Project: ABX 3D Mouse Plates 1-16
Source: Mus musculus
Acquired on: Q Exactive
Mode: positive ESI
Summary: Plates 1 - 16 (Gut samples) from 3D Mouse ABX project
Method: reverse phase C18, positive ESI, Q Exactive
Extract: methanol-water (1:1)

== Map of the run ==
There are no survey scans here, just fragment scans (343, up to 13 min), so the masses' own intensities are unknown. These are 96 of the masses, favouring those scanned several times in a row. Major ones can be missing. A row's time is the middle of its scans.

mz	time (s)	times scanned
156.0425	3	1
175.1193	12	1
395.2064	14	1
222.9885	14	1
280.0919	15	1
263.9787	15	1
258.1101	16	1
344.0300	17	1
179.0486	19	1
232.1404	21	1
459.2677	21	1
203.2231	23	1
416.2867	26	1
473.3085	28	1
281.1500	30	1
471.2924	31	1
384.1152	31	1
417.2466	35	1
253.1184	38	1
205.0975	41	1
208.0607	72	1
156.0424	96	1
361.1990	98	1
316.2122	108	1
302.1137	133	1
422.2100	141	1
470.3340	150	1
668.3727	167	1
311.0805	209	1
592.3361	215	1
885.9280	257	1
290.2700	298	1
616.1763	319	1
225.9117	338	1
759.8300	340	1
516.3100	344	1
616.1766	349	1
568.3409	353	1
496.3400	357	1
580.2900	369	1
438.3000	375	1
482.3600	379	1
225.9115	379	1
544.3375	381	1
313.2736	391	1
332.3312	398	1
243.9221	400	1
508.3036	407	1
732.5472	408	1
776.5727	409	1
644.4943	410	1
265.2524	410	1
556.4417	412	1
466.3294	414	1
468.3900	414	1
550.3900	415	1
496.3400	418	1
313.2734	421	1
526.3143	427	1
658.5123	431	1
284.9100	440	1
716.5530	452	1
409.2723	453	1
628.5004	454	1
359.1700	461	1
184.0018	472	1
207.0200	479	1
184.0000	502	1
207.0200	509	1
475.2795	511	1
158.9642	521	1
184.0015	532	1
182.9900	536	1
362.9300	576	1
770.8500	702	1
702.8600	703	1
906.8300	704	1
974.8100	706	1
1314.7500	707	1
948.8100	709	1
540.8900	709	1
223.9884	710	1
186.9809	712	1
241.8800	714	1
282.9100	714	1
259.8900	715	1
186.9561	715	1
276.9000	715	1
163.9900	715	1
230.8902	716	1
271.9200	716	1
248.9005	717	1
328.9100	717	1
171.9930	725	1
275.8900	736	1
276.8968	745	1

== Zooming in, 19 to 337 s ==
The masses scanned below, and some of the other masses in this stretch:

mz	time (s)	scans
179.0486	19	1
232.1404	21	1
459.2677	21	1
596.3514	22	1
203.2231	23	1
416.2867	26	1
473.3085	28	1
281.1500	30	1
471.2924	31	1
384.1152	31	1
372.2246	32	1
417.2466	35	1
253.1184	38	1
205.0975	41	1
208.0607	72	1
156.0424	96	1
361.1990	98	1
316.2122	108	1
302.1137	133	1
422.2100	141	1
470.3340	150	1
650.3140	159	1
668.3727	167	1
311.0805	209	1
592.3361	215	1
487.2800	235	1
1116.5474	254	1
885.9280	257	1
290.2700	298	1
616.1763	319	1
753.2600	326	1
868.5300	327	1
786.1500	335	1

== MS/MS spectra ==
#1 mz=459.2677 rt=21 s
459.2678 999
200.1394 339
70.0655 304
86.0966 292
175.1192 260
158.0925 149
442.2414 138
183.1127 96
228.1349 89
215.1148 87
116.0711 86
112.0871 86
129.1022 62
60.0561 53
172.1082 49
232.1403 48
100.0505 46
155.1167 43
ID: Likely formula C18H34N8O6 ([M+H]+, ion C18H35N8O6+). Confidence 0.93. Class: Polypeptides.
Annotated peaks: m/z 459.2678 precursor | m/z 442.2414 C18H32N7O6+ (loss of NH3) | m/z 232.1403 C8H18N5O3+ | m/z 228.1349 C10H18N3O3+ | m/z 215.1148 C8H15N4O3+ | m/z 200.1394 C9H18N3O2+ | m/z 183.1127 C9H15N2O2+ | m/z 175.1192 C6H15N4O2+ | m/z 172.1082 C7H14N3O2+ | m/z 158.0925 C6H12N3O2+ | m/z 129.1022 C6H13N2O+ | m/z 116.0711 C5H10NO2+ | m/z 112.0871 C5H10N3+ | m/z 100.0505 C3H6N3O+ | m/z 86.0966 C5H12N+ | m/z 70.0655 C4H8N+
Chance of each structure for C18H34N8O6 [M+H]+: 0.12 CC(C)CC(NC(=O)C(N)CC(N)=O)C(=O)NCC(=O)NC(CCCNC(=N)N)C(=O)O (in silico) | 0.88 other

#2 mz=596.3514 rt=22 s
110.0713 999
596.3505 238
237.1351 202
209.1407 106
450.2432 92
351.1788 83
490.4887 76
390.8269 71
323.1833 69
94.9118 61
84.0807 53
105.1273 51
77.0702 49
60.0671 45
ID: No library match. No formula scored well. By mass alone: 110.0713 C5H8N3+, 84.0807 C5H10N+.

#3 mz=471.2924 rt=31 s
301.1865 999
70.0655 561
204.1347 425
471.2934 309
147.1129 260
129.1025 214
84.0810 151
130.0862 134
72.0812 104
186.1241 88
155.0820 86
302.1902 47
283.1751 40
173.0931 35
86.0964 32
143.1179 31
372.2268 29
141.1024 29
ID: Likely formula C21H38N6O6 ([M+H]+, ion C21H39N6O6+). Confidence 0.91. Class: Polypeptides.
Annotated peaks: m/z 471.2934 precursor | m/z 301.1865 C13H25N4O4+ | m/z 204.1347 C8H18N3O3+ | m/z 186.1241 C8H16N3O2+ | m/z 155.0820 C7H11N2O2+ | m/z 147.1129 C6H15N2O2+ | m/z 130.0862 C6H12NO2+ | m/z 129.1025 C6H13N2O+ | m/z 84.0810 C5H10N+ | m/z 72.0812 C4H10N+ | m/z 70.0655 C4H8N+
Chance of each structure for C21H38N6O6 [M+H]+: 0.20 CC(NC(=O)C(N)C(C)C)C(=O)NCC(=O)N1CCCC1C(=O)NC(CCCCN)C(=O)O (in silico) | 0.80 other

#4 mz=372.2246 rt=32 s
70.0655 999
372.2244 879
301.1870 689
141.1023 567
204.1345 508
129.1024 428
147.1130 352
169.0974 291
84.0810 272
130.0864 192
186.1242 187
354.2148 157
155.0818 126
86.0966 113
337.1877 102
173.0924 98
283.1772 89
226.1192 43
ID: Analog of alanylprolyllysine (CC(N)C(=O)N1CCCC1C(=O)NC(CCCCN)C(=O)O); mass difference +57.0215, +C2H3NO. That gives C16H29N5O5 ([M+H]+). The scaffold is a hypothesis.
Annotated peaks: m/z 372.2244 precursor | m/z 354.2148 C16H28N5O4+ (loss of H2O) | m/z 301.1870 C13H25N4O4+ (loss of C3H5NO) | m/z 283.1772 C13H23N4O3+ (loss of C3H7NO2) | m/z 226.1192 C10H16N3O3+ | m/z 204.1345 C8H18N3O3+ | m/z 186.1242 C8H16N3O2+ | m/z 173.0924 C7H13N2O3+ | m/z 169.0974 C8H13N2O2+ | m/z 155.0818 C7H11N2O2+ | m/z 147.1130 C6H15N2O2+ | m/z 141.1023 C7H13N2O+ | m/z 130.0864 C6H12NO2+ | m/z 129.1024 C6H13N2O+ | m/z 84.0810 C5H10N+ | m/z 70.0655 C4H8N+

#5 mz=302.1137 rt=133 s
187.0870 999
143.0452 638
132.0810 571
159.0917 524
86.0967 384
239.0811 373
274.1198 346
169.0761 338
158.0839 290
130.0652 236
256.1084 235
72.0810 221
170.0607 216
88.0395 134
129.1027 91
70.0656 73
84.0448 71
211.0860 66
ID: Best ion formula, uncertain: C15H16N3O4+. Confidence 0.71.
Annotated peaks: m/z 274.1198 C14H16N3O3+ (loss of CO) | m/z 256.1084 C14H14N3O2+ (loss of CH2O2) | m/z 239.0811 C14H11N2O2+ (loss of CH5NO2) | m/z 211.0860 C13H11N2O+ (loss of C2H5NO3) | m/z 187.0870 C11H11N2O+ | m/z 170.0607 C11H8NO+ | m/z 169.0761 C11H9N2+ | m/z 159.0917 C10H11N2+ | m/z 158.0839 C10H10N2+• | m/z 143.0452 C5H7N2O3+ | m/z 132.0810 C9H10N+ | m/z 130.0652 C9H8N+ | m/z 88.0395 C3H6NO2+ | m/z 84.0448 C4H6NO+ | m/z 72.0810 C4H10N+ | m/z 70.0656 C4H8N+

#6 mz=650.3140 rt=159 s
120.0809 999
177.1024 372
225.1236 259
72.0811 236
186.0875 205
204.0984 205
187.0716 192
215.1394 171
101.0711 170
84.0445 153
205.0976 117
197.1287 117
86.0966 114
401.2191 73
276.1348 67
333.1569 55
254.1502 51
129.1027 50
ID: Likely formula C29H43N7O10 ([M+H]+, ion C29H44N7O10+). Confidence 0.98. Class: Polypeptides.
Annotated peaks: m/z 333.1569 C16H21N4O4+ | m/z 276.1348 C14H18N3O3+ | m/z 254.1502 C12H20N3O3+ | m/z 225.1236 C11H17N2O3+ | m/z 215.1394 C10H19N2O3+ | m/z 205.0976 C11H13N2O2+ | m/z 197.1287 C10H17N2O2+ | m/z 187.0716 C7H11N2O4+ | m/z 186.0875 C7H12N3O3+ | m/z 177.1024 C10H13N2O+ | m/z 129.1027 C6H13N2O+ | m/z 120.0809 C8H10N+ | m/z 101.0711 C4H9N2O+ | m/z 86.0966 C5H12N+ | m/z 84.0445 C4H6NO+ | m/z 72.0811 C4H10N+
Chance of each structure for C29H43N7O10 [M+H]+: 0.15 CC(C)CC(NC(=O)C(N)CCC(=O)O)C(=O)NCC(=O)NC(Cc1ccccc1)C(=O)NC(CCC(N)=O)C(=O)NCC(=O)O (in silico) | 0.85 other

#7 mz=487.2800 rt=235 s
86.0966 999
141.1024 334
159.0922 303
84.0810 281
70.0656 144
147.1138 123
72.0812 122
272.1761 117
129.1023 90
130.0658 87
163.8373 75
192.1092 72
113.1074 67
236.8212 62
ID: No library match. No formula scored well. By mass alone: 159.0922 C10H11N2+, 141.1024 C7H13N2O+, 130.0658 C9H8N+, 129.1023 C6H13N2O+, 113.1074 C6H13N2+, 86.0966 C5H12N+, 84.0810 C5H10N+, 72.0812 C4H10N+, 70.0656 C4H8N+.

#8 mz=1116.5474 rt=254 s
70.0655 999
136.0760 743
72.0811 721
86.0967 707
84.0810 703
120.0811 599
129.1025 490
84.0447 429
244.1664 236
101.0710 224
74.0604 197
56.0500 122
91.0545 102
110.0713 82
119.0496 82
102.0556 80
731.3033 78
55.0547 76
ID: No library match. No formula scored well. By mass alone: 136.0760 C8H10NO+, 129.1025 C6H13N2O+, 120.0811 C8H10N+, 110.0713 C5H8N3+, 102.0556 C4H8NO2+, 101.0710 C4H9N2O+, 91.0545 C7H7+, 86.0967 C5H12N+, 84.0810 C5H10N+, 84.0447 C4H6NO+, 74.0604 C3H8NO+, 72.0811 C4H10N+, 70.0655 C4H8N+, 56.0500 C3H6N+, 55.0547 C4H7+.

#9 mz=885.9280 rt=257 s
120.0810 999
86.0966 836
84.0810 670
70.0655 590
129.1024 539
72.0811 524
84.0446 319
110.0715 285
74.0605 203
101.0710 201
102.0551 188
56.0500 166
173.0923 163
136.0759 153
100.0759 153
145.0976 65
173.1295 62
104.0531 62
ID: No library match. No formula scored well. By mass alone: 173.0923 C7H13N2O3+, 145.0976 C6H13N2O2+, 136.0759 C8H10NO+, 129.1024 C6H13N2O+, 120.0810 C8H10N+, 110.0715 C5H8N3+, 102.0551 C4H8NO2+, 101.0710 C4H9N2O+, 100.0759 C5H10NO+, 86.0966 C5H12N+, 84.0810 C5H10N+, 84.0446 C4H6NO+, 74.0605 C3H8NO+, 72.0811 C4H10N+, 70.0655 C4H8N+, 56.0500 C3H6N+.

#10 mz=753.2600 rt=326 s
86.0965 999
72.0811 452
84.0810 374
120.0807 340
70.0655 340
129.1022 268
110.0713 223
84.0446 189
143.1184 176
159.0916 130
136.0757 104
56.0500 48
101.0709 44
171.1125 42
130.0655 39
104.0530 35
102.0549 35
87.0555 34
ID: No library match. No formula scored well. By mass alone: 159.0916 C10H11N2+, 143.1184 C7H15N2O+, 136.0757 C8H10NO+, 129.1022 C6H13N2O+, 120.0807 C8H10N+, 110.0713 C5H8N3+, 86.0965 C5H12N+, 84.0810 C5H10N+, 84.0446 C4H6NO+, 72.0811 C4H10N+, 70.0655 C4H8N+.

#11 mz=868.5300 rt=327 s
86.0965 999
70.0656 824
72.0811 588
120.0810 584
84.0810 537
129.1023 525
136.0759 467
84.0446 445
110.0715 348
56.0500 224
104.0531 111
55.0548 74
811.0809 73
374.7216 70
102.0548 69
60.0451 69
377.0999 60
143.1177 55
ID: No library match. No formula scored well. By mass alone: 136.0759 C8H10NO+, 129.1023 C6H13N2O+, 120.0810 C8H10N+, 110.0715 C5H8N3+, 102.0548 C4H8NO2+, 86.0965 C5H12N+, 84.0810 C5H10N+, 84.0446 C4H6NO+, 72.0811 C4H10N+, 70.0656 C4H8N+, 60.0451 C2H6NO+, 56.0500 C3H6N+, 55.0548 C4H7+.

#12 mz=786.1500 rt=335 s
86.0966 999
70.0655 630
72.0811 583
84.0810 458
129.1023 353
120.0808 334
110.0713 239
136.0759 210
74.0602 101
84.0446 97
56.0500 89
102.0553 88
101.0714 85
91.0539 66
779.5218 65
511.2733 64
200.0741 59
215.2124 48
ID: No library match. No formula scored well. By mass alone: 136.0759 C8H10NO+, 129.1023 C6H13N2O+, 120.0808 C8H10N+, 110.0713 C5H8N3+, 102.0553 C4H8NO2+, 101.0714 C4H9N2O+, 91.0539 C7H7+, 86.0966 C5H12N+, 84.0810 C5H10N+, 84.0446 C4H6NO+, 74.0602 C3H8NO+, 72.0811 C4H10N+, 70.0655 C4H8N+, 56.0500 C3H6N+.

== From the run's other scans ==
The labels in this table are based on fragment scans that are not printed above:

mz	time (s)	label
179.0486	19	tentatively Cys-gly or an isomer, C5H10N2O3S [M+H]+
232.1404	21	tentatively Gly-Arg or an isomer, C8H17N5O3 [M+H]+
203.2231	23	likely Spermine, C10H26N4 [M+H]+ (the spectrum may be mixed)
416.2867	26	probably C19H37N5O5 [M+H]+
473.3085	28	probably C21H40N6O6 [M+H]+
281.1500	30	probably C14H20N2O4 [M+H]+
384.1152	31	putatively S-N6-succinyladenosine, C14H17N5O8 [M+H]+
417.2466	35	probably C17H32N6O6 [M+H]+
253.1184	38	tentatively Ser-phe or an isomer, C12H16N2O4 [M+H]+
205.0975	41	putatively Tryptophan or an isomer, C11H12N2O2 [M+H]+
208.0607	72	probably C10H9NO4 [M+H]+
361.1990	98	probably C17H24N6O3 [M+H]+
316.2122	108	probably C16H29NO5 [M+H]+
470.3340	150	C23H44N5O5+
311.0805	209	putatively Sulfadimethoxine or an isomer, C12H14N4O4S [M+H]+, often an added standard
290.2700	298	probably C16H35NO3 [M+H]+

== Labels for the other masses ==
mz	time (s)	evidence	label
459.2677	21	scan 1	probably C18H34N8O6 [M+H]+
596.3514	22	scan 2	no label
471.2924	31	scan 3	probably C21H38N6O6 [M+H]+
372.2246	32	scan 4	probably C16H29N5O5 [M+H]+
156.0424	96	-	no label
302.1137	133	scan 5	tentatively C15H16N3O4+
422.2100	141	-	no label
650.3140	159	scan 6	probably C29H43N7O10 [M+H]+
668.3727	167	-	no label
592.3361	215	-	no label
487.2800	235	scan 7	no label
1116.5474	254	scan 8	no label
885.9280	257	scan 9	no label
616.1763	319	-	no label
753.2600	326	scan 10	no label
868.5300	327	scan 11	no label
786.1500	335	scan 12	no label